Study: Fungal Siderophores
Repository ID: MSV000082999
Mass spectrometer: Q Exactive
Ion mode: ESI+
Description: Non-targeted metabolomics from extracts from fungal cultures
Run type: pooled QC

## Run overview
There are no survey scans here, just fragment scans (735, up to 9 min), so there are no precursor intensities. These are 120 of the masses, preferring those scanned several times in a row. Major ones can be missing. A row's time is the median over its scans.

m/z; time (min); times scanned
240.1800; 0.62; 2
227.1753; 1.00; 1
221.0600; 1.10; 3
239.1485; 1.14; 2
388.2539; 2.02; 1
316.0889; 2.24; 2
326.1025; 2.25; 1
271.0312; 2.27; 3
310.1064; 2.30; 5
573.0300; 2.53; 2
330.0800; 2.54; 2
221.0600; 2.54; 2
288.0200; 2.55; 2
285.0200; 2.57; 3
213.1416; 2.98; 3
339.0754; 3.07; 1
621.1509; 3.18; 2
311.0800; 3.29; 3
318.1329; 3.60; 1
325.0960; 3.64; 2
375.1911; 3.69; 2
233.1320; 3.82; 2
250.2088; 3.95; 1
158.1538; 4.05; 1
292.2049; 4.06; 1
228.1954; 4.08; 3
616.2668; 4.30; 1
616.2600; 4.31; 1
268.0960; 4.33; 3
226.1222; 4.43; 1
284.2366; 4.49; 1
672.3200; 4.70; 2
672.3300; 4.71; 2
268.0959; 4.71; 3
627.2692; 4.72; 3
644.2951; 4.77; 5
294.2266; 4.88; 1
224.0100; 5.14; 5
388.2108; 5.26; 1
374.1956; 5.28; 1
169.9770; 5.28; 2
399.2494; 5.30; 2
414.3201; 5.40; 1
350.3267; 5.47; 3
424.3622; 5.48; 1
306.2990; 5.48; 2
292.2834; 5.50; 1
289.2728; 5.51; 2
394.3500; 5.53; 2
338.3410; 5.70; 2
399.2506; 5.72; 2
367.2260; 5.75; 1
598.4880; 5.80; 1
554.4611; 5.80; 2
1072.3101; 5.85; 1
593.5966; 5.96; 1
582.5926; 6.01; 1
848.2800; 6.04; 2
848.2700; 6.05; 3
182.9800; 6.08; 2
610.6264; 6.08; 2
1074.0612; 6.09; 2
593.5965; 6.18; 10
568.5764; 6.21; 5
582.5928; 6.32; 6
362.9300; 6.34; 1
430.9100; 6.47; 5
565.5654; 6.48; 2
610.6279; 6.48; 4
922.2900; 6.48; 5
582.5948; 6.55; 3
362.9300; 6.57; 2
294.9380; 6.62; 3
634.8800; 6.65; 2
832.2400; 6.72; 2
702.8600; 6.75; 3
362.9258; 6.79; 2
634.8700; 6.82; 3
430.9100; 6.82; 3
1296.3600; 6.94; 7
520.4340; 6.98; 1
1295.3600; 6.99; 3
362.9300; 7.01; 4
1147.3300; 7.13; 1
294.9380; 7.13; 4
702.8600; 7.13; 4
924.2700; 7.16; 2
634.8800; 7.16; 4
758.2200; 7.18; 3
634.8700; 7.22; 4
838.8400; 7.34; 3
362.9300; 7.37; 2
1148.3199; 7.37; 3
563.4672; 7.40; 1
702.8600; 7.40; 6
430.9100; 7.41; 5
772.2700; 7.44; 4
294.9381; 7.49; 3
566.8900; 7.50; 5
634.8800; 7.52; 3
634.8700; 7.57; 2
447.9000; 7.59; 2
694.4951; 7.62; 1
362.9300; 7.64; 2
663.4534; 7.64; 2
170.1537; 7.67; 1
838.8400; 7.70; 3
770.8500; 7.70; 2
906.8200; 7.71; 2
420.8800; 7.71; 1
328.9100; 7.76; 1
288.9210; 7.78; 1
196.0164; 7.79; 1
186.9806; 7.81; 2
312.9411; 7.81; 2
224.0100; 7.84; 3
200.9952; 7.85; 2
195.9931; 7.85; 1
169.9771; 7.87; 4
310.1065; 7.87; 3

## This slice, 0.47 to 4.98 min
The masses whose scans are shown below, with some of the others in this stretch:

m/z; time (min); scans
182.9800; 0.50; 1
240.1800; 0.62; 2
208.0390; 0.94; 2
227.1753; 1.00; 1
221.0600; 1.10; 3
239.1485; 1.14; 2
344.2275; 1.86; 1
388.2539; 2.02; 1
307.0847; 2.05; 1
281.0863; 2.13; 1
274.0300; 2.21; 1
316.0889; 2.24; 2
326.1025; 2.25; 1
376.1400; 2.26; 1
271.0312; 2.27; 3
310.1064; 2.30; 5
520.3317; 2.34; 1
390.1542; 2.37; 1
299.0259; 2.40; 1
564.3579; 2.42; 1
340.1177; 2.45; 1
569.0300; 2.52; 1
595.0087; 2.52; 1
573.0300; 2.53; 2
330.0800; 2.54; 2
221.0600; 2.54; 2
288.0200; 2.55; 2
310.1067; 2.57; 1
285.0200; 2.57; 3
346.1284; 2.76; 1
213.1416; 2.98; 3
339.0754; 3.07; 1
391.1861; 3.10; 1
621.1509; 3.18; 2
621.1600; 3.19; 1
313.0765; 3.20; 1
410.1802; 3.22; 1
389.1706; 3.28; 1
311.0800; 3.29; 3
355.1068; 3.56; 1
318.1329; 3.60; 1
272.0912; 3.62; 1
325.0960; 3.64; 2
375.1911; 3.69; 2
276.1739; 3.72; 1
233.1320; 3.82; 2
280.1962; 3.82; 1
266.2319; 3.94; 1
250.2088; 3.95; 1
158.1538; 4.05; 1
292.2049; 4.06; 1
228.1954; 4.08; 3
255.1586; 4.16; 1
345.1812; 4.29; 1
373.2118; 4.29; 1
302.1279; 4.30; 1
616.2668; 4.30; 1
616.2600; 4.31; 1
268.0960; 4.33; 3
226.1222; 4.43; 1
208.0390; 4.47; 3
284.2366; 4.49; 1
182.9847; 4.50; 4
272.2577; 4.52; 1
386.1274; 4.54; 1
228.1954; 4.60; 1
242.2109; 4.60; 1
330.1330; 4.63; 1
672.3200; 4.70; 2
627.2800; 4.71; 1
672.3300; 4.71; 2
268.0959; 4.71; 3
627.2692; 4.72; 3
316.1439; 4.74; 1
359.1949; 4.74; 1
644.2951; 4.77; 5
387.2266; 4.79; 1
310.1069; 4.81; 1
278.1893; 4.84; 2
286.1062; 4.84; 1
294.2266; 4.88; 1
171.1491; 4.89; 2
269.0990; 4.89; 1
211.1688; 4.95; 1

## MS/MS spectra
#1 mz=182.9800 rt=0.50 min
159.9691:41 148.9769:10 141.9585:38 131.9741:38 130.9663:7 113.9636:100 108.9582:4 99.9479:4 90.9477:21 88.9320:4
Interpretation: Reads as inorganic or metal-containing ion. Estimated probability 0.80.

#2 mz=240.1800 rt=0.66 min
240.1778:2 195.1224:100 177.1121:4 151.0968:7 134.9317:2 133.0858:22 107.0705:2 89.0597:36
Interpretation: [M+NH4]+ of C10H22O5, probably 3,6,9,12-Tetraoxatetradecan-1-ol, CCOCCOCCOCCOCCO. Estimated probability 0.73.
Peaks: 89.0597: C4H9O2+; 151.0968: C6H15O4+ loss of C4H11NO; 195.1224: C8H19O5+ loss of C2H7N; 240.1778: C10H26NO5+ precursor
Possible structures for C10H22O5 [M+NH4]+ (probability): 3,6,9,12-Tetraoxatetradecan-1-ol, CCOCCOCCOCCOCCO, p=0.73; none of these, p=0.27

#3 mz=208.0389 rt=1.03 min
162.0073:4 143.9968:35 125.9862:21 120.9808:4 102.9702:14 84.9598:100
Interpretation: Reads as calcium adduct ion (CaC7H10N3O2+). Estimated probability 0.80.

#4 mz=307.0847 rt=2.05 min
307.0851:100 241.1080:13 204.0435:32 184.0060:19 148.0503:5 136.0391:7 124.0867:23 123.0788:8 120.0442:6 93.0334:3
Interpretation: [M+H]+ of C13H14N4O3S, probably Cc1cc(C)nc(NS(=O)(=O)c2ccc(NC=O)cc2)n1. Estimated probability 0.73.
Peaks: 93.0334: C6H5O+; 120.0442: C7H6NO+ loss of C6H9N3O2S; 123.0788: C6H9N3+•; 124.0867: C6H10N3+ loss of C7H5NO3S; 136.0391: C7H6NO2+ loss of C6H9N3OS; 148.0503: C7H6N3O+ loss of C6H9NO2S; 184.0060: C7H6NO3S+ loss of C6H9N3; 204.0435: C6H10N3O3S+ loss of C7H5N; 241.1080: C13H13N4O+ loss of H2O2S; 307.0851: C13H15N4O3S+ precursor
Possible structures for C13H14N4O3S [M+H]+ (probability): Cc1cc(C)nc(NS(=O)(=O)c2ccc(NC=O)cc2)n1, p=0.73; none of these, p=0.27

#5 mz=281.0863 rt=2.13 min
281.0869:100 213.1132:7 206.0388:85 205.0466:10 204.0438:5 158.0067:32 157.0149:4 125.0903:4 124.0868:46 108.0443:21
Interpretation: No formula scored well. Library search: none.

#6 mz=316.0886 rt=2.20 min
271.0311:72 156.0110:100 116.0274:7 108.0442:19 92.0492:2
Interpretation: Mass differences fit C2H7N to 271.0311. No formula scored well. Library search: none.

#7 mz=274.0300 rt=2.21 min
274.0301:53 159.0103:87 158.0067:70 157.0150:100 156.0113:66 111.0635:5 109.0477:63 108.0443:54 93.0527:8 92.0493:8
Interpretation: No formula scored well. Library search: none.

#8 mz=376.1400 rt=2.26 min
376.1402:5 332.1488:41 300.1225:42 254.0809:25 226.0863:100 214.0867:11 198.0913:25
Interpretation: Ion C19H22NO7+, likely [M+H]+ of C19H21NO7; structure open. Estimated probability 0.89.
Peaks: 198.0913: C13H12NO+ loss of C6H10O6; 214.0867: C13H12NO2+ loss of C6H10O5; 226.0863: C14H12NO2+ loss of C5H10O5; 254.0809: C15H12NO3+ loss of C4H10O4; 300.1225: C17H18NO4+ loss of C2H4O3; 332.1488: C18H22NO5+ loss of CO2; 376.1402: C19H22NO7+ precursor

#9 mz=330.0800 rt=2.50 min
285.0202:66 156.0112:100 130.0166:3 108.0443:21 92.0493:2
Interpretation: Formula candidates: C17H16NO4S+, score 0.23. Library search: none.

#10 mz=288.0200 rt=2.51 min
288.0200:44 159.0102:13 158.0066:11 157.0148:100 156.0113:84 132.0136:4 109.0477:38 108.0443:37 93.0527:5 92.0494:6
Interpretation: [M+H]+ of C10H10ClN3O3S, probably Cc1onc(NS(=O)(=O)c2ccc(N)cc2)c1Cl. Estimated probability 0.73.
Peaks: 92.0494: C6H6N+ loss of C4H5ClN2O3S; 108.0443: C6H6NO+ loss of C4H5ClN2O2S; 156.0113: C6H6NO2S+ loss of C4H5ClN2O; 159.0102: C6H7O3S+ loss of C4H4ClN3; 288.0200: C10H11ClN3O3S+ precursor
Possible structures for C10H10ClN3O3S [M+H]+ (probability): Cc1onc(NS(=O)(=O)c2ccc(N)cc2)c1Cl, p=0.73; none of these, p=0.27

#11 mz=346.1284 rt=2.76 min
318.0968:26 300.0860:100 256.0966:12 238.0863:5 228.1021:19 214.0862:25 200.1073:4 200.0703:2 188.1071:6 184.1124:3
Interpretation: Mass differences fit C2H4 to 318.0968, C5H8O4 to 214.0862. Formula candidates: C18H20NO6+, score 0.81. Assuming C18H20NO6+: peaks explained: 318.0968 C16H16NO6+, 300.0860 C16H14NO5+, 256.0966 C15H14NO3+, 238.0863 C15H12NO2+, 228.1021 C14H14NO2+, 214.0862 C13H12NO2+, 188.1071 C12H14NO+. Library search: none.

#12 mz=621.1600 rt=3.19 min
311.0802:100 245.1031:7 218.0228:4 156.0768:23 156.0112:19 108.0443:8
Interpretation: No formula scored well. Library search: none.

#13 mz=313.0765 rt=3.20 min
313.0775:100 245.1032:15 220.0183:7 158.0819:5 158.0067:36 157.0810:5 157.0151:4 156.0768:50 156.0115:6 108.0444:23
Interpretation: [M+H]+ of C12H14N4O4S; a weak lead is Sulfadimethoxine, COc1cc(NS(=O)(=O)c2ccc(N)cc2)nc(OC)n1 or something close to it. What was isolated is the M+2 isotope of that ion. Estimated probability 0.59.

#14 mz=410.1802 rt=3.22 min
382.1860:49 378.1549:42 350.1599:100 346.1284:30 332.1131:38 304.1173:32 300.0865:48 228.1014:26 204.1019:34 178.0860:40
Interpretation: Ion C20H28NO8+, likely [M+H]+ of C20H27NO8; structure open. Estimated probability 0.85.
Peaks: 178.0860: C10H12NO2+; 204.1019: C12H14NO2+; 228.1014: C14H14NO2+ loss of C6H14O6; 304.1173: C16H18NO5+ loss of C4H10O3; 332.1131: C17H18NO6+; 346.1284: C18H20NO6+; 350.1599: C18H24NO6+ loss of C2H4O2; 378.1549: C19H24NO7+ loss of CH4O; 382.1860: C19H28NO7+ loss of CO

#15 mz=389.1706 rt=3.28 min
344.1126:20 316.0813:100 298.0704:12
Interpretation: Best ion formula, uncertain: C20H25N2O6+. Estimated probability 0.55.
Peaks: 316.0813: C16H14NO6+ loss of C4H11N; 344.1126: C18H18NO6+ loss of C2H7N

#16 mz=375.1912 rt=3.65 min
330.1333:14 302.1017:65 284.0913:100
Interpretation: Best ion formula, uncertain: C20H27N2O5+. Much of the strong signal is not assigned to this ion.

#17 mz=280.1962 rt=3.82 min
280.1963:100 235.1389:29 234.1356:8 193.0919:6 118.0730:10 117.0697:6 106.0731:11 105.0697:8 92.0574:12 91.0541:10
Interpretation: Best ion formula, uncertain: C20H24N+. What was isolated is the M+2 isotope of that ion.

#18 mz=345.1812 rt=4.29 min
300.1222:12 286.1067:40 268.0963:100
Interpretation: Best ion formula, uncertain: C19H25N2O4+. Estimated probability 0.77.
Peaks: 268.0963: C16H14NO3+; 286.1067: C16H16NO4+ loss of C3H9N; 300.1222: C17H18NO4+ loss of C2H7N
Possible structures for C19H21NO4 [M+NH4]+ (probability): CCCOC(=O)c1cccc(N2C(=O)C3C4CCC(C4)C3C2=O)c1, p=0.12; CC(C)OC(=O)c1cccc(N2C(=O)C3C4CCC(C4)C3C2=O)c1, p=0.08; CC(C)OC(=O)c1cc2cc3c4c(c2oc1=O)CCCN4CCC3, p=0.04; none of these, p=0.76

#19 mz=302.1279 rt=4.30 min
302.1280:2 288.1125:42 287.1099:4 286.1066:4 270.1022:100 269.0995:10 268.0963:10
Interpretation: Best ion formula, uncertain: C19H16N3O+. Estimated probability 0.72.
Peaks: 270.1022: C18H12N3+ loss of CH4O; 288.1125: C18H14N3O+ loss of CH2; 302.1280: C19H16N3O+ precursor

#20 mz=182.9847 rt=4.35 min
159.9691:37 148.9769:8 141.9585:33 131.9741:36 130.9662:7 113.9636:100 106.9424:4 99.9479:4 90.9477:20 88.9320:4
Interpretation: Reads as inorganic or metal-containing ion. Estimated probability 0.80.

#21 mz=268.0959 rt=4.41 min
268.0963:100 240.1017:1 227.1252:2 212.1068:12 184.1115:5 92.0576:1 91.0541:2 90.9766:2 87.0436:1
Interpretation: The ion is C16H14NO3+. Estimated probability 1.00.
Peaks: 87.0436: C4H7O2+ loss of C12H7NO; 91.0541: C7H7+ loss of C9H7NO3; 184.1115: C13H14N+ loss of C3O3; 212.1068: C14H14NO+ loss of C2O2; 240.1017: C15H14NO2+ loss of CO; 268.0963: C16H14NO3+ precursor

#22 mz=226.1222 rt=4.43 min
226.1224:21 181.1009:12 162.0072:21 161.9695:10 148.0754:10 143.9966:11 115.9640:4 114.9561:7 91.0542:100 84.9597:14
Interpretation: Best ion formula, uncertain: C15H16NO+. Estimated probability 0.82.
Peaks: 91.0542: C7H7+ loss of C8H9NO; 148.0754: C9H10NO+ loss of C6H6; 181.1009: C14H13+ loss of CH3NO; 226.1224: C15H16NO+ precursor

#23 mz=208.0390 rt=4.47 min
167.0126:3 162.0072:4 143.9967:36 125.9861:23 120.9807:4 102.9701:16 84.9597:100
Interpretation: Reads as calcium adduct ion (CaC7H10N3O2+). Estimated probability 0.80.

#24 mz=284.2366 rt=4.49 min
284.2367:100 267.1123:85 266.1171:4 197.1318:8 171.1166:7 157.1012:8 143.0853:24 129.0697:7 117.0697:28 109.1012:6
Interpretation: No formula scored well. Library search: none.

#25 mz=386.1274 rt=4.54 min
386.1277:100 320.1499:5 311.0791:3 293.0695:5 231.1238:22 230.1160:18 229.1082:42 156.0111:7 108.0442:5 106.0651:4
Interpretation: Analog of Sulfapyrazole (Cc1cc(NS(=O)(=O)c2ccc(N)cc2)n(-c2ccccc2)n1); mass difference +57.0215, +C2H3NO. So [M+H]+ of C18H19N5O3S. The link is tentative.
Peaks: 106.0651: C7H8N+; 108.0442: C6H6NO+; 156.0111: C6H6NO2S+; 229.1082: C12H13N4O+ loss of C6H7NO2S; 230.1160: C12H14N4O+•; 231.1238: C12H15N4O+ loss of C6H5NO2S; 293.0695: C12H13N4O3S+ loss of C6H7N; 386.1277: C18H20N5O3S+ precursor

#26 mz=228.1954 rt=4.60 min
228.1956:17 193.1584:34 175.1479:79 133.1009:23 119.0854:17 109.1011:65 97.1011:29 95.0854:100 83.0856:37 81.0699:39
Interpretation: The ion is C13H26NO2+. Estimated probability 1.00.
Peaks: 81.0699: C6H9+ loss of C7H17NO2; 83.0856: C6H11+ loss of C7H15NO2; 95.0854: C7H11+ loss of C6H15NO2; 97.1011: C7H13+ loss of C6H13NO2; 109.1011: C8H13+ loss of C5H13NO2; 119.0854: C9H11+; 133.1009: C10H13+; 175.1479: C13H19+ loss of 2 H2O + NH3; 193.1584: C13H21O+ loss of H2O + NH3; 228.1956: C13H26NO2+ precursor

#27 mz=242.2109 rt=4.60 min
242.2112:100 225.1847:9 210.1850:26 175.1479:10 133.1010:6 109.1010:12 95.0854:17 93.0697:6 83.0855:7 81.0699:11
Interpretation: The ion is C14H28NO2+. Estimated probability 1.00.
Peaks: 81.0699: C6H9+ loss of C8H19NO2; 83.0855: C6H11+ loss of C8H17NO2; 93.0697: C7H9+; 95.0854: C7H11+ loss of C7H17NO2; 109.1010: C8H13+ loss of C6H15NO2; 133.1010: C10H13+; 175.1479: C13H19+; 210.1850: C13H24NO+ loss of CH4O; 225.1847: C14H25O2+ loss of NH3; 242.2112: C14H28NO2+ precursor

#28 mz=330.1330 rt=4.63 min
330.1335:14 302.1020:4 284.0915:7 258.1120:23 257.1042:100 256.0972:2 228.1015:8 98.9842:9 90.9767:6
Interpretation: Best ion formula, uncertain: C18H20NO5+. Estimated probability 0.77.
Peaks: 228.1015: C14H14NO2+ loss of C4H6O3; 257.1042: C15H15NO3+•; 258.1120: C15H16NO3+ loss of C3H4O2; 284.0915: C16H14NO4+ loss of C2H6O; 302.1020: C16H16NO5+ loss of C2H4; 330.1335: C18H20NO5+ precursor

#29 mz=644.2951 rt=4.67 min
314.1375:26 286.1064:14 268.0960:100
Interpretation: Best ion formula, uncertain: C36H42N3O8+. Another ion of the same compound would help confirm this. Estimated probability 0.90.
Peaks: 268.0960: C16H14NO3+; 286.1064: C16H16NO4+; 314.1375: C18H20NO4+

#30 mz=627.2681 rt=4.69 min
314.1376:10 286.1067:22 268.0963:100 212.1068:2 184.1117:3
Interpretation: The ion is C36H39N2O8+. Estimated probability 0.99.
Peaks: 268.0963: C16H14NO3+; 286.1067: C16H16NO4+; 314.1376: C18H20NO4+

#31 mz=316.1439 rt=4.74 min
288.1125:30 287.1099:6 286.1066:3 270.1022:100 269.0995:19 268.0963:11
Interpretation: Mass differences fit C2H4 to 288.1125, C2H6O to 270.1022. Formula candidates: C20H18N3O+, score 0.65. If right, neutral C20H17N3O, [M+H]+. Assuming C20H18N3O+: assigned product ions: 288.1125 C18H14N3O+, 270.1022 C18H12N3+. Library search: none.

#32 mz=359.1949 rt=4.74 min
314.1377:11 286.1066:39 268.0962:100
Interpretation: Best ion formula, uncertain: C20H27N2O4+. Much of the strong signal is not assigned to this ion.

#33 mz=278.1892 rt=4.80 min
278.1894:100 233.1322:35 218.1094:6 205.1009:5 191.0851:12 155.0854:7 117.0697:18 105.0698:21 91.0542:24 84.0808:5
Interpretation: C20H23N, seen as [M+H]+. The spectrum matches Amitriptyline, CN(C)CCC=C1c2ccccc2CCc2ccccc21 (MSI level 2).
Peaks: 84.0808: C5H10N+ loss of C15H14; 91.0542: C7H7+ benzyl/tropylium; 105.0698: C8H9+ loss of C12H15N; 117.0697: C9H9+ loss of C11H15N; 155.0854: C12H11+ loss of C8H13N; 191.0851: C15H11+ loss of C5H13N; 205.1009: C16H13+ loss of C4H11N; 218.1094: C17H14+•; 233.1322: C18H17+ loss of C2H7N; 278.1894: C20H24N+ precursor

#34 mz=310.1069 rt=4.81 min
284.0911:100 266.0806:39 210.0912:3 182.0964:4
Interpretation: Best ion formula, uncertain: C18H16NO4+. Estimated probability 0.74.
Peaks: 266.0806: C16H12NO3+ loss of C2H4O; 284.0911: C16H14NO4+ loss of C2H2

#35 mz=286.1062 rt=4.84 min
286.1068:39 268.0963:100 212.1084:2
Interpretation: Ion C16H16NO4+, likely [M+H]+ of C16H15NO4; structure open. Estimated probability 0.80.
Peaks: 268.0963: C16H14NO3+ loss of H2O; 286.1068: C16H16NO4+ precursor
Possible structures for C16H15NO4 [M+H]+ (probability): Coumarin 343, O=C(O)c1cc2cc3c4c(c2oc1=O)CCCN4CCC3, p=0.45; none of these, p=0.55

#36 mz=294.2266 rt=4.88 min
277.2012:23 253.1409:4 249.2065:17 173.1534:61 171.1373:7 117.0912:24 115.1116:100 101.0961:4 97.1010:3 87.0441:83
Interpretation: Ion C14H32NO5+, likely [M+NH4]+ of C14H28O5; structure open. Estimated probability 0.98.
Peaks: 87.0441: C4H7O2+; 115.1116: C7H15O+ loss of C7H17NO4; 117.0912: C6H13O2+ loss of C8H19NO3; 173.1534: C10H21O2+ loss of C4H11NO3; 249.2065: C13H29O4+ loss of CH3NO; 277.2012: C14H29O5+ loss of NH3
Possible structures for C14H28O5 [M+NH4]+ (probability): 2-[2-(2-butoxypropoxy)propoxy]propyl formate, CCCCOC(C)COC(C)COC(C)COC=O, p=0.09; CCCCOCC(C)OCC(C)OCC(C)OC=O (in silico), p=0.07; CCCCOCCCOCCCOCCCOC=O (in silico), p=0.03; 2-[2-(2-butan-2-yloxypropoxy)propoxy]propyl formate, CCC(C)OC(C)COC(C)COC(C)COC=O, p=0.03; none of these, p=0.78

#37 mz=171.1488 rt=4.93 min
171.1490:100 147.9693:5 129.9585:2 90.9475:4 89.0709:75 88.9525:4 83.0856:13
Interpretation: Ion C9H19N2O+, likely [M+H]+ of C9H18N2O; structure open. This scan alone may not settle the call. Estimated probability 0.78.
Peaks: 83.0856: C6H11+ loss of C3H8N2O; 89.0709: C3H9N2O+ loss of C6H10; 171.1490: C9H19N2O+ precursor

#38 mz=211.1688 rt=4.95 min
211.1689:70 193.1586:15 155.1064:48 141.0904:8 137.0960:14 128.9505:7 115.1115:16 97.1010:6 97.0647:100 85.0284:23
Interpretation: The ion is C13H23O2+. Estimated probability 1.00.
Peaks: 85.0284: C4H5O2+ loss of C9H18; 97.0647: C6H9O+ loss of C7H14O; 97.1010: C7H13+ loss of C6H10O2; 115.1115: C7H15O+ loss of C6H8O; 137.0960: C9H13O+ loss of C4H10O; 141.0904: C8H13O2+ loss of C5H10; 155.1064: C9H15O2+ loss of C4H8; 193.1586: C13H21O+ loss of H2O; 211.1689: C13H23O2+ precursor

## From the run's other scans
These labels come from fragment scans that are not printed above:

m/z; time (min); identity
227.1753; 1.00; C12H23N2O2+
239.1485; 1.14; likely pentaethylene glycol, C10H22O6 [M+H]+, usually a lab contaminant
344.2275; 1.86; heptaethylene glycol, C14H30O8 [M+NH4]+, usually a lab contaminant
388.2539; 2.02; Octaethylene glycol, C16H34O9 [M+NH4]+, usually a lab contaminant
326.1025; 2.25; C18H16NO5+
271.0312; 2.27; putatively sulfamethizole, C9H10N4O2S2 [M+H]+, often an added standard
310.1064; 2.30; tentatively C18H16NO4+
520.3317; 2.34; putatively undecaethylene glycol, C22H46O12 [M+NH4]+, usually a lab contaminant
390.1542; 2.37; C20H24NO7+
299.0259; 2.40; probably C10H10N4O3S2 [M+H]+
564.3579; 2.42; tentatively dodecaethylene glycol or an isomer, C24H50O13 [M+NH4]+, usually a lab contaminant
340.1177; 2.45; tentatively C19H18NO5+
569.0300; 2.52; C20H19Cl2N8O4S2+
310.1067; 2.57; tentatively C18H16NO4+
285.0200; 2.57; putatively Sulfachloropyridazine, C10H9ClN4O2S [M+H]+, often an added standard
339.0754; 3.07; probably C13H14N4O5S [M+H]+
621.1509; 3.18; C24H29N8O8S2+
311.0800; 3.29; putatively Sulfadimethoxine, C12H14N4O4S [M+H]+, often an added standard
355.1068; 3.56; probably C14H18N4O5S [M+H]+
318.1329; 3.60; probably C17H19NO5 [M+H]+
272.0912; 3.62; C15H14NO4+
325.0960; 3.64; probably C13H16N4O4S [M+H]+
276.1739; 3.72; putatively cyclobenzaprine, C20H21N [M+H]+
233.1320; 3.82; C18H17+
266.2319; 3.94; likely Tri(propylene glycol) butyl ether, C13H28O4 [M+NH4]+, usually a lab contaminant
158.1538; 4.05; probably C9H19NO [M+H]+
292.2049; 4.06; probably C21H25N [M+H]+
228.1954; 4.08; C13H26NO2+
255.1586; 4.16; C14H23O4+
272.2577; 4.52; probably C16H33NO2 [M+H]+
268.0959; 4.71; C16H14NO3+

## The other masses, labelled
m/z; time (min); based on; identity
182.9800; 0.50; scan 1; probably an inorganic or metal-containing ion
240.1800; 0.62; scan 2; likely 3,6,9,12-Tetraoxatetradecan-1-ol, C10H22O5 [M+NH4]+, usually a lab contaminant
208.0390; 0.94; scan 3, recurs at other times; probably a calcium adduct ion (perhaps background, or a peak's tail)
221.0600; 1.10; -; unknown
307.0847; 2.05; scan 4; likely Cc1cc(C)nc(NS(=O)(=O)c2ccc(NC=O)cc2)n1, C13H14N4O3S [M+H]+
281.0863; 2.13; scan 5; unknown
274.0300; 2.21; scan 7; unknown
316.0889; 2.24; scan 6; unknown
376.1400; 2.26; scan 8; probably C19H21NO7 [M+H]+
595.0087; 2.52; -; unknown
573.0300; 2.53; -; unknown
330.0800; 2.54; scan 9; unknown
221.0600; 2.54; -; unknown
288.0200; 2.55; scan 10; likely Cc1onc(NS(=O)(=O)c2ccc(N)cc2)c1Cl, C10H10ClN3O3S [M+H]+, often an added standard
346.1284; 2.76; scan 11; unknown
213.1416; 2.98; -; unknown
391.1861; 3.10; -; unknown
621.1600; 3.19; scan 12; unknown
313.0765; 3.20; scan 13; perhaps an isotope peak of C12H15N4O4S+
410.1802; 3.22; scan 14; probably C20H27NO8 [M+H]+
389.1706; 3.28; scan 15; tentatively C20H25N2O6+
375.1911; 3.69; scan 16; tentatively C20H27N2O5+ (the spectrum may be mixed)
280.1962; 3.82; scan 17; perhaps an isotope peak of C20H24N+
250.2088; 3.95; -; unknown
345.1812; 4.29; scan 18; tentatively C19H25N2O4+
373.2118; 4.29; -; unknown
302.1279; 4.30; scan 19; tentatively C19H16N3O+
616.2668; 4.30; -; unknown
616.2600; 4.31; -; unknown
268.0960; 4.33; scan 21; C16H14NO3+
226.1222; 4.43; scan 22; tentatively C15H16NO+
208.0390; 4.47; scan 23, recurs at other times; probably a calcium adduct ion (perhaps background, or a peak's tail)
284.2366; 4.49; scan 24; unknown
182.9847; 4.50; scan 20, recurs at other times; probably an inorganic or metal-containing ion (perhaps background, or a peak's tail)
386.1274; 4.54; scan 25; probably C18H19N5O3S [M+H]+
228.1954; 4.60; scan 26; C13H26NO2+
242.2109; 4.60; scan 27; C14H28NO2+
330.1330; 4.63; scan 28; tentatively C18H20NO5+
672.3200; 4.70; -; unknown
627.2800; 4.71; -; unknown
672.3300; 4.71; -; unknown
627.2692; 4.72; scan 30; C36H39N2O8+
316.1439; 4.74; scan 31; unknown
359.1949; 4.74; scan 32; tentatively C20H27N2O4+ (the spectrum may be mixed)
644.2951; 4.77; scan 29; tentatively C36H42N3O8+
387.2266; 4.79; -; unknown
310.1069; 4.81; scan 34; tentatively C18H16NO4+
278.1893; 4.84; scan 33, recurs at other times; putatively Amitriptyline, C20H23N [M+H]+ (perhaps background, or a peak's tail)
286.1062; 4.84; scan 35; probably C16H15NO4 [M+H]+
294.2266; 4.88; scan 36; probably C14H28O5 [M+NH4]+
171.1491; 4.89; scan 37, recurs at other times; probably C9H18N2O [M+H]+ (perhaps background, or a peak's tail)
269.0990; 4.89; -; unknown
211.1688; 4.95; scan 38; C13H23O2+